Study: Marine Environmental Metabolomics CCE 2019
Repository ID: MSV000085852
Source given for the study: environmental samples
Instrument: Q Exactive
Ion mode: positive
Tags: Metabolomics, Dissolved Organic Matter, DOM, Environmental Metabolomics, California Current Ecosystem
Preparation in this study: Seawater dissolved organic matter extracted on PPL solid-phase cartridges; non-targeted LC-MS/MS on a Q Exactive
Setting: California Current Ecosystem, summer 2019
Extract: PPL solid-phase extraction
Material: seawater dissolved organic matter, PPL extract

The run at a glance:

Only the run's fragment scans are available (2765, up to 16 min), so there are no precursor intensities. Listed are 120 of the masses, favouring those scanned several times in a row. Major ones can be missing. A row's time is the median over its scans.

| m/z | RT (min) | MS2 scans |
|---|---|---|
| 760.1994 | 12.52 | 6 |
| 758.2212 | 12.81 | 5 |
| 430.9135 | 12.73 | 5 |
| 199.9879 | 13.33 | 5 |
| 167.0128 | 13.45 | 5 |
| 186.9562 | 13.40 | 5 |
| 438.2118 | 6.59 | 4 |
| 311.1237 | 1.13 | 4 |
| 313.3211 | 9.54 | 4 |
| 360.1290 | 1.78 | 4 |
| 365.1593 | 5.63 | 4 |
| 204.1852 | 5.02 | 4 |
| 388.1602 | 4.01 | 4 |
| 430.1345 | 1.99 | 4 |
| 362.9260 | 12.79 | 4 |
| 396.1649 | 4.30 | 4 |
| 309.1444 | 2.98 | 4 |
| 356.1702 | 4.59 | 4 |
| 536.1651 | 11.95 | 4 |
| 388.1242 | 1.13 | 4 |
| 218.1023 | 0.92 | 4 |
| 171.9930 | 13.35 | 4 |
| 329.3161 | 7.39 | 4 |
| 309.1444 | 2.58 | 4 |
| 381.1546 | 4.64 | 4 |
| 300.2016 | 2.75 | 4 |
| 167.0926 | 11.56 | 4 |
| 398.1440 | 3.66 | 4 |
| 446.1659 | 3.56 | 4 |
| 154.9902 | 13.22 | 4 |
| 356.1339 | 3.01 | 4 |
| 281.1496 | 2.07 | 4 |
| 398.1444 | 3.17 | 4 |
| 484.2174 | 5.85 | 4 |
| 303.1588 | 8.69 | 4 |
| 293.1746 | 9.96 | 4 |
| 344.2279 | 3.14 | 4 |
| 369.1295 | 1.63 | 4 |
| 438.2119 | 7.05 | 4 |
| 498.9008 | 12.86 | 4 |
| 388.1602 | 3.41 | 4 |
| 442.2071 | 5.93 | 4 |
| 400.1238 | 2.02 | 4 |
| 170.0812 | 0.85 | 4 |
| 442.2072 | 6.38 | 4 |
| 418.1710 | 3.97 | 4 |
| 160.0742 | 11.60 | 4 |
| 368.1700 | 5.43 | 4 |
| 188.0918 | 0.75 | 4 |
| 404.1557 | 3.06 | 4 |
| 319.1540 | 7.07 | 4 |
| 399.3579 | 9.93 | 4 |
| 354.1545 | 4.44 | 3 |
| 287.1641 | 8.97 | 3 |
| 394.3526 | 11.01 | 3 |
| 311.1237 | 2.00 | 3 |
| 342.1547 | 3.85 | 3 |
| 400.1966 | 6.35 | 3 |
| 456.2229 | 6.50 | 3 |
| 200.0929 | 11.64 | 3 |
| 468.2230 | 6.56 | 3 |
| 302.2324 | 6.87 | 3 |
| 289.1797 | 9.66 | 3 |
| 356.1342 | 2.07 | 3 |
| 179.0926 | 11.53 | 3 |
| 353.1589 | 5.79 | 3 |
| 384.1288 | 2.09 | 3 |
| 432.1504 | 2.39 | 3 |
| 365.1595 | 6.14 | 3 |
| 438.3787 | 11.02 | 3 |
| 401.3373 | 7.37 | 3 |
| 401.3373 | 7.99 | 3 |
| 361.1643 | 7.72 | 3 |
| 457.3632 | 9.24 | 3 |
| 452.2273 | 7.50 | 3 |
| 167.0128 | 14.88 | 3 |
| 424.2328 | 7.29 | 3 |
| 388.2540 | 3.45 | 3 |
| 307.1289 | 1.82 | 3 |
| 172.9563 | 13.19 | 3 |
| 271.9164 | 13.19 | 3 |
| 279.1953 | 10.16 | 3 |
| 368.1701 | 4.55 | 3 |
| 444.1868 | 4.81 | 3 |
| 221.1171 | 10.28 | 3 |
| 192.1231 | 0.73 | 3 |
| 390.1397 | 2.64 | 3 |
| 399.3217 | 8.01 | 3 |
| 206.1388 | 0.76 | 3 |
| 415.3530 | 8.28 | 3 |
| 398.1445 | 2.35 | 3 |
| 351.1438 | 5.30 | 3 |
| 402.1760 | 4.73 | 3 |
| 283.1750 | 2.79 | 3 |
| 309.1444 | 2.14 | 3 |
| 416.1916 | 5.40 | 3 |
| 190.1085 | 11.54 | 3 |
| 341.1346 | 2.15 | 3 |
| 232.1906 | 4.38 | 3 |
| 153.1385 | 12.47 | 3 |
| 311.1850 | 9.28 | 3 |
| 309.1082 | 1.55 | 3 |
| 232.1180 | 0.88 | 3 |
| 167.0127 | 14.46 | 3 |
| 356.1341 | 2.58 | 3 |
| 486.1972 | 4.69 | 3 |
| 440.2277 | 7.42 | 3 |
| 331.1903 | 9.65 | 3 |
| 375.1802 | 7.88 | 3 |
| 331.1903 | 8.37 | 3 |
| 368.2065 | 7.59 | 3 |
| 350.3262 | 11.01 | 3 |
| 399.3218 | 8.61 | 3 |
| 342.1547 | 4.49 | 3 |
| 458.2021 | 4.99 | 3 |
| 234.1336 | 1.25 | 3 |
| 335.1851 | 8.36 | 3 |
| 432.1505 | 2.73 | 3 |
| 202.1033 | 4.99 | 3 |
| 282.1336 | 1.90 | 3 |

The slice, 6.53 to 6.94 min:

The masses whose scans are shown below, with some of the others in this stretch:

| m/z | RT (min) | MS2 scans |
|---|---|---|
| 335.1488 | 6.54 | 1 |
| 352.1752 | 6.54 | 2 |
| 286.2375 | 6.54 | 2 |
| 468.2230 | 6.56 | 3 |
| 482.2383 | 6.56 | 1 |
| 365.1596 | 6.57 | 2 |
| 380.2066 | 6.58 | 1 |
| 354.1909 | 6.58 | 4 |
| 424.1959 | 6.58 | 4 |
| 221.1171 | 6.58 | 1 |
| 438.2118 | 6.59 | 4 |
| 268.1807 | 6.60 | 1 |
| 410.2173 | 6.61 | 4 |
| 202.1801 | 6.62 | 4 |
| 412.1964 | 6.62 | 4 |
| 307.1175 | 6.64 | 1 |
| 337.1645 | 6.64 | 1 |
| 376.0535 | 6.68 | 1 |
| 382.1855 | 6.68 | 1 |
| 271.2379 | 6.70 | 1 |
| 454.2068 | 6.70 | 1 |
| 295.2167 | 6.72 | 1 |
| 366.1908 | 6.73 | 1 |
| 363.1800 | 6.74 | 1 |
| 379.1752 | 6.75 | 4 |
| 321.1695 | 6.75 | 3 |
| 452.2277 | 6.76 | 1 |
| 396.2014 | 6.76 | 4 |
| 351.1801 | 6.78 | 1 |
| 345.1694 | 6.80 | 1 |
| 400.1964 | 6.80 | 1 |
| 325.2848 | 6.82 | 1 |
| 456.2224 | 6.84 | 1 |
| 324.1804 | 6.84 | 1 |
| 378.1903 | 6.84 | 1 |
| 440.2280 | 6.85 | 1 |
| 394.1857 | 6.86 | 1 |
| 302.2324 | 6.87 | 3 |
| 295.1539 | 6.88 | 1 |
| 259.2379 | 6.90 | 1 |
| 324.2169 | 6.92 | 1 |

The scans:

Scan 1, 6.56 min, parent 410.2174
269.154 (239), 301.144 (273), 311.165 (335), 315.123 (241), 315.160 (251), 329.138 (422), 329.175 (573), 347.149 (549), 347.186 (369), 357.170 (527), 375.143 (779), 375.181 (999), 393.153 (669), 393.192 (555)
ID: Ion C21H32NO7+, likely [M+NH4]+ of C21H28O7; structure open. Confidence 0.98.
Assigned peaks:
  m/z 393.192 C21H29O7+ (loss of NH3)
  m/z 375.181 C21H27O6+ (loss of H2O + NH3)
  m/z 357.170 C21H25O5+ (loss of 2 H2O + NH3)
  m/z 347.186 C20H27O5+ (loss of CH5NO2)
  m/z 347.149 C19H23O6+
  m/z 329.175 C20H25O4+
  m/z 329.138 C19H21O5+
  m/z 315.160 C19H23O4+
  m/z 315.123 C18H19O5+
  m/z 311.165 C20H23O3+
  m/z 301.144 C18H21O4+
  m/z 269.154 C18H21O2+

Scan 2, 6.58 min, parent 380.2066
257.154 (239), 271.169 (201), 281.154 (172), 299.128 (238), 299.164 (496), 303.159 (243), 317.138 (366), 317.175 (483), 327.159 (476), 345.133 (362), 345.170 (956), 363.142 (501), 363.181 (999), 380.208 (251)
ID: Ion C20H30NO6+, likely [M+NH4]+ of C20H26O6; structure open. Confidence 0.97.
Assigned peaks:
  m/z 380.208 precursor
  m/z 363.181 C20H27O6+ (loss of NH3)
  m/z 345.170 C20H25O5+ (loss of H2O + NH3)
  m/z 327.159 C20H23O4+ (loss of 2 H2O + NH3)
  m/z 317.175 C19H25O4+ (loss of CH5NO2)
  m/z 303.159 C18H23O4+ (loss of C2H7NO2)
  m/z 299.164 C19H23O3+
  m/z 299.128 C18H19O4+
  m/z 281.154 C19H21O2+
  m/z 271.169 C18H23O2+
  m/z 257.154 C17H21O2+

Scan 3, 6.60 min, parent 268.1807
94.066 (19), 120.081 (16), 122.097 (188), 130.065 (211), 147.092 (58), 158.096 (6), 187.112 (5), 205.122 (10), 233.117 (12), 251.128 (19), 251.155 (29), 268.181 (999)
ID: Ion C17H22N3+, likely [M+H]+ of C17H21N3; structure open. Confidence 0.96.
Assigned peaks:
  m/z 268.181 precursor
  m/z 251.155 C17H19N2+ (loss of NH3)
  m/z 147.092 C9H11N2+
  m/z 130.065 C9H8N+
  m/z 122.097 C8H12N+
  m/z 120.081 C8H10N+
  m/z 94.066 C6H8N+

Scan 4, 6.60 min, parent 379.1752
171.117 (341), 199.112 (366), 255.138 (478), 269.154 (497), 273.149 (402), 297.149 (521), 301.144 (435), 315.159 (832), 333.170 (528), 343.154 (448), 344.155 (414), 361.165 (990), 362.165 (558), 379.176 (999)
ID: Ion C20H27O7+, likely [M+H]+ of C20H26O7; structure open. Confidence 0.92.
Assigned peaks:
  m/z 379.176 precursor
  m/z 361.165 C20H25O6+ (loss of H2O)
  m/z 343.154 C20H23O5+ (loss of 2 H2O)
  m/z 333.170 C19H25O5+ (loss of CH2O2)
  m/z 315.159 C19H23O4+ (loss of CH2O2 + H2O)
  m/z 301.144 C18H21O4+ (loss of C2H6O3)
  m/z 297.149 C19H21O3+
  m/z 273.149 C17H21O3+
  m/z 269.154 C18H21O2+
  m/z 255.138 C17H19O2+
  m/z 199.112 C14H15O+
  m/z 171.117 C13H15+

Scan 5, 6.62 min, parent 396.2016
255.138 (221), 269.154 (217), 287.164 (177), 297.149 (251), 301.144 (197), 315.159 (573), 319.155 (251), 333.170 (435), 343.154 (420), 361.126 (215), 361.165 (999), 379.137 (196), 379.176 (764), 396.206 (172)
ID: Ion C20H30NO7+, likely [M+NH4]+ of C20H26O7; structure open. Confidence 0.99.
Assigned peaks:
  m/z 396.206 precursor
  m/z 379.176 C20H27O7+ (loss of NH3)
  m/z 361.165 C20H25O6+ (loss of H2O + NH3)
  m/z 343.154 C20H23O5+ (loss of 2 H2O + NH3)
  m/z 333.170 C19H25O5+ (loss of CH5NO2)
  m/z 319.155 C18H23O5+ (loss of C2H7NO2)
  m/z 315.159 C19H23O4+
  m/z 301.144 C18H21O4+
  m/z 297.149 C19H21O3+
  m/z 287.164 C18H23O3+
  m/z 269.154 C18H21O2+
  m/z 255.138 C17H19O2+

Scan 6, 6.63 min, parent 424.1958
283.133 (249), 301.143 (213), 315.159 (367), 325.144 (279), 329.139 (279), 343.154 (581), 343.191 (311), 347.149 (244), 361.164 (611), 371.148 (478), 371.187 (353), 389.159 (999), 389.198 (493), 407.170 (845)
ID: Ion C21H30NO8+, likely [M+NH4]+ of C21H26O8; structure open.

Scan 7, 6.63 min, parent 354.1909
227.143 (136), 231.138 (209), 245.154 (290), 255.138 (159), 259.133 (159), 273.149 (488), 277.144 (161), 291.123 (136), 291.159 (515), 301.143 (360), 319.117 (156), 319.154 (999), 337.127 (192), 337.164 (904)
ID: Ion C18H28NO6+, likely [M+NH4]+ of C18H24O6; structure open.

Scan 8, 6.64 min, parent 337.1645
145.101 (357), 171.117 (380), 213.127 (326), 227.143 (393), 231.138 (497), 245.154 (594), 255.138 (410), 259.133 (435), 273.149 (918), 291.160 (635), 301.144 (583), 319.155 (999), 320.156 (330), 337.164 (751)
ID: The ion is C18H25O6+. Confidence 1.00.
Assigned peaks:
  m/z 337.164 precursor
  m/z 319.155 C18H23O5+ (loss of H2O)
  m/z 301.144 C18H21O4+ (loss of 2 H2O)
  m/z 291.160 C17H23O4+ (loss of CH2O2)
  m/z 273.149 C17H21O3+ (loss of CH2O2 + H2O)
  m/z 259.133 C16H19O3+ (loss of C2H6O3)
  m/z 245.154 C16H21O2+ (loss of C2H4O4)
  m/z 227.143 C16H19O+
  m/z 213.127 C15H17O+
  m/z 171.117 C13H15+
  m/z 145.101 C11H13+

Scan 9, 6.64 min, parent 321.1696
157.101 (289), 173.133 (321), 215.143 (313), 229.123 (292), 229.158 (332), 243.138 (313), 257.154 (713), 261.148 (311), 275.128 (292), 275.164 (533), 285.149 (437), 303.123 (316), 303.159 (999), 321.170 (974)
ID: Ion C18H25O5+, likely [M+H]+ of C18H24O5; structure open. Confidence 0.89.
Assigned peaks:
  m/z 321.170 precursor
  m/z 303.159 C18H23O4+ (loss of H2O)
  m/z 285.149 C18H21O3+ (loss of 2 H2O)
  m/z 275.164 C17H23O3+ (loss of CH2O2)
  m/z 275.128 C16H19O4+ (loss of C2H6O)
  m/z 257.154 C17H21O2+ (loss of CH2O2 + H2O)
  m/z 229.123 C15H17O2+ (loss of C3H8O3)
  m/z 215.143 C15H19O+
  m/z 173.133 C13H17+
  m/z 157.101 C12H13+

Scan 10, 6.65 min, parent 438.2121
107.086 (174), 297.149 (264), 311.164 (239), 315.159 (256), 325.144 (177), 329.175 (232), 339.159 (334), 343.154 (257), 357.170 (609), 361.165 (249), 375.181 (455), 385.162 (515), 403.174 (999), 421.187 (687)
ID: Ion C22H32NO8+, likely [M+NH4]+ of C22H28O8; structure open. Confidence 0.98.
Assigned peaks:
  m/z 421.187 C22H29O8+ (loss of NH3)
  m/z 375.181 C21H27O6+ (loss of CH5NO2)
  m/z 361.165 C20H25O6+ (loss of C2H7NO2)
  m/z 357.170 C21H25O5+
  m/z 343.154 C20H23O5+
  m/z 325.144 C20H21O4+
  m/z 311.164 C20H23O3+
  m/z 297.149 C19H21O3+
  m/z 107.086 C8H11+

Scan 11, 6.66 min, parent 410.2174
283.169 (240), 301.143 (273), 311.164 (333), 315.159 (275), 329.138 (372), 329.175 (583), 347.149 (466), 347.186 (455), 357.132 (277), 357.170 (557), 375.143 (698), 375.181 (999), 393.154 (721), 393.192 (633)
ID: Ion C21H32NO7+, likely [M+NH4]+ of C21H28O7; structure open. Confidence 0.96.
Assigned peaks:
  m/z 393.192 C21H29O7+ (loss of NH3)
  m/z 375.181 C21H27O6+ (loss of H2O + NH3)
  m/z 357.170 C21H25O5+ (loss of 2 H2O + NH3)
  m/z 347.186 C20H27O5+ (loss of CH5NO2)
  m/z 329.175 C20H25O4+
  m/z 315.159 C19H23O4+
  m/z 311.164 C20H23O3+
  m/z 283.169 C19H23O2+

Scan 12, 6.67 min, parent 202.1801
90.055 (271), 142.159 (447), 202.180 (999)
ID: Ion C11H24NO2+, likely [M+H]+ of C11H23NO2; structure open. Confidence 0.88.
Assigned peaks:
  m/z 202.180 precursor
  m/z 142.159 C9H20N+ (loss of C2H4O2)
  m/z 90.055 C3H8NO2+

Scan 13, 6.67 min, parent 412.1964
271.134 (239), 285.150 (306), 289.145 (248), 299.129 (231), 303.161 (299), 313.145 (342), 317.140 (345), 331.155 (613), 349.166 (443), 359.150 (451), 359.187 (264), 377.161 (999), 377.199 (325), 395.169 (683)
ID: Ion C20H30NO8+, likely [M+NH4]+ of C20H26O8; structure open. Confidence 0.98.
Assigned peaks:
  m/z 377.161 C20H25O7+ (loss of H2O + NH3)
  m/z 359.150 C20H23O6+ (loss of 2 H2O + NH3)
  m/z 349.166 C19H25O6+ (loss of CH5NO2)
  m/z 331.155 C19H23O5+
  m/z 317.140 C18H21O5+
  m/z 313.145 C19H21O4+
  m/z 303.161 C18H23O4+
  m/z 299.129 C18H19O4+
  m/z 289.145 C17H21O4+
  m/z 285.150 C18H21O3+
  m/z 271.134 C17H19O3+

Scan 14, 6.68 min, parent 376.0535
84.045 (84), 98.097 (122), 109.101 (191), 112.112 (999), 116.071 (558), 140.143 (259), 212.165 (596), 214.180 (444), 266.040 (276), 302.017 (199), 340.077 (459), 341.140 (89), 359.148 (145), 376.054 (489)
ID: Low-mass fragments fit 140.143 C9H18N+, 116.071 C5H10NO2+, 112.112 C7H14N+, 109.101 C8H13+, 98.097 C6H12N+, 84.045 C4H6NO+.

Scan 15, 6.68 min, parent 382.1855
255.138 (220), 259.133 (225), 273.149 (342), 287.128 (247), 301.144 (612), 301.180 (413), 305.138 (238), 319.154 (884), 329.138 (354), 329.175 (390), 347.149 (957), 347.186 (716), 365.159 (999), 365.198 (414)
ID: Ion C19H28NO7+, likely [M+NH4]+ of C19H24O7; structure open. Confidence 0.95.
Assigned peaks:
  m/z 329.138 C19H21O5+ (loss of 2 H2O + NH3)
  m/z 319.154 C18H23O5+ (loss of CH5NO2)
  m/z 305.138 C17H21O5+ (loss of C2H7NO2)
  m/z 301.144 C18H21O4+
  m/z 287.128 C17H19O4+
  m/z 273.149 C17H21O3+
  m/z 259.133 C16H19O3+

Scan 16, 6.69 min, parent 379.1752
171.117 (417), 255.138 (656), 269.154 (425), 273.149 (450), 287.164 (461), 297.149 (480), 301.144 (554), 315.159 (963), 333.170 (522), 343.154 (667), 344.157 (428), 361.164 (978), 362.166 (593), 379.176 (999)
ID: Ion C20H27O7+, likely [M+H]+ of C20H26O7; structure open. Confidence 0.92.
Assigned peaks:
  m/z 379.176 precursor
  m/z 343.154 C20H23O5+ (loss of 2 H2O)
  m/z 333.170 C19H25O5+ (loss of CH2O2)
  m/z 315.159 C19H23O4+ (loss of CH2O2 + H2O)
  m/z 301.144 C18H21O4+ (loss of C2H6O3)
  m/z 297.149 C19H21O3+
  m/z 287.164 C18H23O3+ (loss of C2H4O4)
  m/z 273.149 C17H21O3+
  m/z 269.154 C18H21O2+
  m/z 255.138 C17H19O2+
  m/z 171.117 C13H15+

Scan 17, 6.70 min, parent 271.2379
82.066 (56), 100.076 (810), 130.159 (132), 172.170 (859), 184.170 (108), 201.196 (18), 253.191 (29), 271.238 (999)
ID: Ion C15H31N2O2+, likely [M+H]+ of C15H30N2O2; structure open. Confidence 0.85.
Assigned peaks:
  m/z 271.238 precursor
  m/z 184.170 C11H22NO+ (loss of C4H9NO)
  m/z 172.170 C10H22NO+ (loss of C5H9NO)
  m/z 130.159 C8H20N+
  m/z 100.076 C5H10NO+
  m/z 82.066 C5H8N+

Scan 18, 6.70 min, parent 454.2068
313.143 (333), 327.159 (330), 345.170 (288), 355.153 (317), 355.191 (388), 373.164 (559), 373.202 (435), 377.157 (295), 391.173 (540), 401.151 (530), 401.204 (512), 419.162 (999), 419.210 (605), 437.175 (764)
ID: The ion is C22H32NO9+. A better scan would help confirm this.

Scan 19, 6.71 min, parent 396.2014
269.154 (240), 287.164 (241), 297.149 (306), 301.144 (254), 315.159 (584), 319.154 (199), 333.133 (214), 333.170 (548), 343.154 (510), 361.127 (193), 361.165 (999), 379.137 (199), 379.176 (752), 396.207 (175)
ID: The ion is C20H30NO7+. Confidence 1.00.
Assigned peaks:
  m/z 396.207 precursor
  m/z 379.176 C20H27O7+ (loss of NH3)
  m/z 361.165 C20H25O6+ (loss of H2O + NH3)
  m/z 343.154 C20H23O5+ (loss of 2 H2O + NH3)
  m/z 333.170 C19H25O5+ (loss of CH5NO2)
  m/z 319.154 C18H23O5+ (loss of C2H7NO2)
  m/z 315.159 C19H23O4+
  m/z 301.144 C18H21O4+
  m/z 297.149 C19H21O3+
  m/z 287.164 C18H23O3+
  m/z 269.154 C18H21O2+

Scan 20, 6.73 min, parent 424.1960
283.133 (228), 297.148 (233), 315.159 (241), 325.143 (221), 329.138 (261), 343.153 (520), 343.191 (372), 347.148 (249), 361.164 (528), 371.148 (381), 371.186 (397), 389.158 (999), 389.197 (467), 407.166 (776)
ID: The ion is C21H30NO8+. A better scan would help confirm this.

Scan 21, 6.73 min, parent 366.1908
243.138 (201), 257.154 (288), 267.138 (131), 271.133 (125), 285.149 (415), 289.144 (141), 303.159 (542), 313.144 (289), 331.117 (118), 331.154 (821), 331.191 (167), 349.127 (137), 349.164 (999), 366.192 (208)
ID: Ion C19H28NO6+, likely [M+NH4]+ of C19H24O6; structure open. Confidence 0.99.
Assigned peaks:
  m/z 366.192 precursor
  m/z 331.154 C19H23O5+ (loss of H2O + NH3)
  m/z 313.144 C19H21O4+ (loss of 2 H2O + NH3)
  m/z 303.159 C18H23O4+ (loss of CH5NO2)
  m/z 289.144 C17H21O4+ (loss of C2H7NO2)
  m/z 285.149 C18H21O3+
  m/z 271.133 C17H19O3+
  m/z 267.138 C18H19O2+
  m/z 257.154 C17H21O2+
  m/z 243.138 C16H19O2+

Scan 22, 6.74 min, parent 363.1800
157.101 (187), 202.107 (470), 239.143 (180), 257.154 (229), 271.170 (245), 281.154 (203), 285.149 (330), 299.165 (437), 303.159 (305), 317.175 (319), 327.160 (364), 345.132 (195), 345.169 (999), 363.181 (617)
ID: Ion C20H27O6+, likely [M+H]+ of C20H26O6; structure open. Confidence 0.92.
Assigned peaks:
  m/z 363.181 precursor
  m/z 327.160 C20H23O4+ (loss of 2 H2O)
  m/z 317.175 C19H25O4+ (loss of CH2O2)
  m/z 303.159 C18H23O4+ (loss of C2H4O2)
  m/z 299.165 C19H23O3+ (loss of CH2O2 + H2O)
  m/z 285.149 C18H21O3+ (loss of C2H6O3)
  m/z 281.154 C19H21O2+
  m/z 271.170 C18H23O2+ (loss of C2H4O4)
  m/z 257.154 C17H21O2+
  m/z 157.101 C12H13+

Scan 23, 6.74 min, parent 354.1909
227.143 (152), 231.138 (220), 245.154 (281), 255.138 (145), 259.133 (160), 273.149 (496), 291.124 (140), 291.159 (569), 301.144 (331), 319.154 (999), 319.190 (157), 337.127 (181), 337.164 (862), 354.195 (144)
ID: Ion C18H28NO6+, likely [M+NH4]+ of C18H24O6; structure open. Confidence 0.99.
Assigned peaks:
  m/z 354.195 precursor
  m/z 319.154 C18H23O5+ (loss of H2O + NH3)
  m/z 301.144 C18H21O4+ (loss of 2 H2O + NH3)
  m/z 291.159 C17H23O4+ (loss of CH5NO2)
  m/z 291.124 C16H19O5+
  m/z 273.149 C17H21O3+
  m/z 259.133 C16H19O3+
  m/z 245.154 C16H21O2+
  m/z 227.143 C16H19O+

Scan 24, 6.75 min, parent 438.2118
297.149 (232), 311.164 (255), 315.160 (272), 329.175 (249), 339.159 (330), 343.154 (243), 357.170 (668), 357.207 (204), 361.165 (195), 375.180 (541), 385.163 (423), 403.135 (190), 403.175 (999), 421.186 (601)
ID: Ion C22H32NO8+, likely [M+NH4]+ of C22H28O8; structure open. Confidence 0.97.
Assigned peaks:
  m/z 421.186 C22H29O8+ (loss of NH3)
  m/z 403.175 C22H27O7+ (loss of H2O + NH3)
  m/z 375.180 C21H27O6+ (loss of CH5NO2)
  m/z 361.165 C20H25O6+ (loss of C2H7NO2)
  m/z 357.170 C21H25O5+
  m/z 343.154 C20H23O5+
  m/z 339.159 C21H23O4+
  m/z 329.175 C20H25O4+
  m/z 315.160 C19H23O4+
  m/z 311.164 C20H23O3+
  m/z 297.149 C19H21O3+

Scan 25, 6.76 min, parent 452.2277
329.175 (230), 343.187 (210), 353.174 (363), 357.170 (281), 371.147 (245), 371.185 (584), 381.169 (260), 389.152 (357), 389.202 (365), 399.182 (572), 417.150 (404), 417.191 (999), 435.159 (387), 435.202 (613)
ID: Ion C23H34NO8+, likely [M+NH4]+ of C23H30O8; structure open. Confidence 0.95.
Assigned peaks:
  m/z 435.202 C23H31O8+ (loss of NH3)
  m/z 417.191 C23H29O7+ (loss of H2O + NH3)
  m/z 399.182 C23H27O6+ (loss of 2 H2O + NH3)
  m/z 371.185 C22H27O5+
  m/z 357.170 C21H25O5+
  m/z 329.175 C20H25O4+

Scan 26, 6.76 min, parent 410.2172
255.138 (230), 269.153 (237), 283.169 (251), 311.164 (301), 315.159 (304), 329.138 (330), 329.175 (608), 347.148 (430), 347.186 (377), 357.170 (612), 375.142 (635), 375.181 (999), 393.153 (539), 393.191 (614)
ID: Ion C21H32NO7+, likely [M+NH4]+ of C21H28O7; structure open. Confidence 0.96.
Assigned peaks:
  m/z 393.191 C21H29O7+ (loss of NH3)
  m/z 375.181 C21H27O6+ (loss of H2O + NH3)
  m/z 357.170 C21H25O5+ (loss of 2 H2O + NH3)
  m/z 347.186 C20H27O5+ (loss of CH5NO2)
  m/z 329.175 C20H25O4+
  m/z 315.159 C19H23O4+
  m/z 283.169 C19H23O2+

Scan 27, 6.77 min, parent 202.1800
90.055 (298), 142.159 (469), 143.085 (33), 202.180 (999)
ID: Ion C11H24NO2+, likely [M+H]+ of C11H23NO2; structure open. Confidence 0.86.
Assigned peaks:
  m/z 202.180 precursor
  m/z 142.159 C9H20N+ (loss of C2H4O2)
  m/z 90.055 C3H8NO2+

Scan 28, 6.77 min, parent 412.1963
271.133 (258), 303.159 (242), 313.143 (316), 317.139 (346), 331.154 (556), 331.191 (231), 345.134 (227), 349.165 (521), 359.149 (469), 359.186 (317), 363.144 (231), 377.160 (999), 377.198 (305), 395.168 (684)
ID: Ion C20H30NO8+, likely [M+NH4]+ of C20H26O8; structure open. Confidence 0.97.
Assigned peaks:
  m/z 377.160 C20H25O7+ (loss of H2O + NH3)
  m/z 363.144 C19H23O7+
  m/z 349.165 C19H25O6+ (loss of CH5NO2)
  m/z 345.134 C19H21O6+
  m/z 331.154 C19H23O5+
  m/z 317.139 C18H21O5+
  m/z 313.143 C19H21O4+
  m/z 303.159 C18H23O4+
  m/z 271.133 C17H19O3+

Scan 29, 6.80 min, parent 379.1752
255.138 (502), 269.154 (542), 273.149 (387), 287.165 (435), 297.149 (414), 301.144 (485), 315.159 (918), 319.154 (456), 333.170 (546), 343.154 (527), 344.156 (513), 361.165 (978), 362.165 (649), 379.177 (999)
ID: Ion C20H27O7+, likely [M+H]+ of C20H26O7; structure open. Confidence 0.93.
Assigned peaks:
  m/z 379.177 precursor
  m/z 361.165 C20H25O6+ (loss of H2O)
  m/z 343.154 C20H23O5+ (loss of 2 H2O)
  m/z 333.170 C19H25O5+ (loss of CH2O2)
  m/z 319.154 C18H23O5+ (loss of C2H4O2)
  m/z 315.159 C19H23O4+ (loss of CH2O2 + H2O)
  m/z 301.144 C18H21O4+ (loss of C2H6O3)
  m/z 297.149 C19H21O3+
  m/z 287.165 C18H23O3+ (loss of C2H4O4)
  m/z 273.149 C17H21O3+
  m/z 269.154 C18H21O2+
  m/z 255.138 C17H19O2+

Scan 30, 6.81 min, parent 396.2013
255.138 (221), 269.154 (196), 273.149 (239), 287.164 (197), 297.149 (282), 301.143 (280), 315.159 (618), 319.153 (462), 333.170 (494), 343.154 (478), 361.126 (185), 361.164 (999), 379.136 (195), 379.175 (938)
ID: Ion C20H30NO7+, likely [M+NH4]+ of C20H26O7; structure open.

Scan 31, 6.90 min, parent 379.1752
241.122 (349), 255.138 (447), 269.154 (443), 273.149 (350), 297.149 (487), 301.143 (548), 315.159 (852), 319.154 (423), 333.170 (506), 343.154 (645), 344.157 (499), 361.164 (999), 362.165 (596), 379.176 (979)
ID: Ion C20H27O7+, likely [M+H]+ of C20H26O7; structure open. Confidence 0.95.
Assigned peaks:
  m/z 379.176 precursor
  m/z 343.154 C20H23O5+ (loss of 2 H2O)
  m/z 333.170 C19H25O5+ (loss of CH2O2)
  m/z 319.154 C18H23O5+ (loss of C2H4O2)
  m/z 315.159 C19H23O4+ (loss of CH2O2 + H2O)
  m/z 297.149 C19H21O3+
  m/z 273.149 C17H21O3+
  m/z 269.154 C18H21O2+

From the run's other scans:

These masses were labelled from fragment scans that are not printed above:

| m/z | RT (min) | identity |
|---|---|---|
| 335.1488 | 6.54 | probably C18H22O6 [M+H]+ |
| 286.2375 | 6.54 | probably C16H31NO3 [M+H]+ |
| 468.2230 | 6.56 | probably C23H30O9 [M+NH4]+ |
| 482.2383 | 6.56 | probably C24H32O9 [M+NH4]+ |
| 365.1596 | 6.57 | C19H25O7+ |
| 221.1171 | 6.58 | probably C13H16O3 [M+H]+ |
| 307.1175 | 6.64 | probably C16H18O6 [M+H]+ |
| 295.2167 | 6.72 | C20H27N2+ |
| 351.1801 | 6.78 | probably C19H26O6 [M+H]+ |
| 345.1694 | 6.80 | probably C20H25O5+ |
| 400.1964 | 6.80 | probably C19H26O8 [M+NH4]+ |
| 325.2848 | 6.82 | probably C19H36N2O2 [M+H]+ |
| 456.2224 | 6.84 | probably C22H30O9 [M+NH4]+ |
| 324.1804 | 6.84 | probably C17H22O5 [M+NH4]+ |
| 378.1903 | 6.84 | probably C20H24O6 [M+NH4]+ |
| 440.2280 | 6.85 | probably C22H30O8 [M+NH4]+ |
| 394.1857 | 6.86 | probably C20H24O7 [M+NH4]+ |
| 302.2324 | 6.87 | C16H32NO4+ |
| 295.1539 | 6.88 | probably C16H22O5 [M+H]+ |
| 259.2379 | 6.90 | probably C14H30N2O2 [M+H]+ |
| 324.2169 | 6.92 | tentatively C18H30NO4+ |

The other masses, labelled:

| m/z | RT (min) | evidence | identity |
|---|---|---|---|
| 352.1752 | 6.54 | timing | probably [M+NH4]+ of the molecule that gives 335.1488 (C18H22O6) |
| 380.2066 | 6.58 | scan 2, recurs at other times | probably C20H26O6 [M+NH4]+ (perhaps background, or a peak's tail) |
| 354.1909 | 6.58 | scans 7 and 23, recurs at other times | probably C18H24O6 [M+NH4]+ (perhaps background, or a peak's tail) |
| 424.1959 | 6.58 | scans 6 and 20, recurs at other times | probably C21H26O8 [M+NH4]+ (perhaps background, or a peak's tail) |
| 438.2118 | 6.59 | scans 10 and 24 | probably C22H28O8 [M+NH4]+ |
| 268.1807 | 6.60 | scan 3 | probably C17H21N3 [M+H]+ |
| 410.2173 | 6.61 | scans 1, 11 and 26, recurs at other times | probably C21H28O7 [M+NH4]+ (perhaps background, or a peak's tail) |
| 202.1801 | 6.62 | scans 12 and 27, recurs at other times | probably C11H23NO2 [M+H]+ (perhaps background, or a peak's tail) |
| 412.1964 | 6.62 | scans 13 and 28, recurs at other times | probably C20H26O8 [M+NH4]+ (perhaps background, or a peak's tail) |
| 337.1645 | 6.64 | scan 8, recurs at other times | C18H25O6+ (perhaps background, or a peak's tail) |
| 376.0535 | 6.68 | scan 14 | unknown |
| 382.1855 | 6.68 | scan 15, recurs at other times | probably C19H24O7 [M+NH4]+ (perhaps background, or a peak's tail) |
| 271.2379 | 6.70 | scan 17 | probably C15H30N2O2 [M+H]+ |
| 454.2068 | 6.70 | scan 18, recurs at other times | probably C22H32NO9+ (perhaps background, or a peak's tail) |
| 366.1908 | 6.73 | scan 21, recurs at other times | probably C19H24O6 [M+NH4]+ (perhaps background, or a peak's tail) |
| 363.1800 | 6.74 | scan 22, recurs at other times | probably C20H26O6 [M+H]+ (perhaps background, or a peak's tail) |
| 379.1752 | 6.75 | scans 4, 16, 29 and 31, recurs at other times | probably C20H26O7 [M+H]+ (perhaps background, or a peak's tail) |
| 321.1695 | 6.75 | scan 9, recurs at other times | probably C18H24O5 [M+H]+ (perhaps background, or a peak's tail) |
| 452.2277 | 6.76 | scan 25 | probably C23H30O8 [M+NH4]+ |
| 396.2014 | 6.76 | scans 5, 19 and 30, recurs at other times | probably C20H26O7 [M+NH4]+ (perhaps background, or a peak's tail) |

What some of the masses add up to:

- At 6.54 min, 2 masses probably come from one molecule, C18H22O6: 335.1488 [M+H]+ and 352.1752 [M+NH4]+.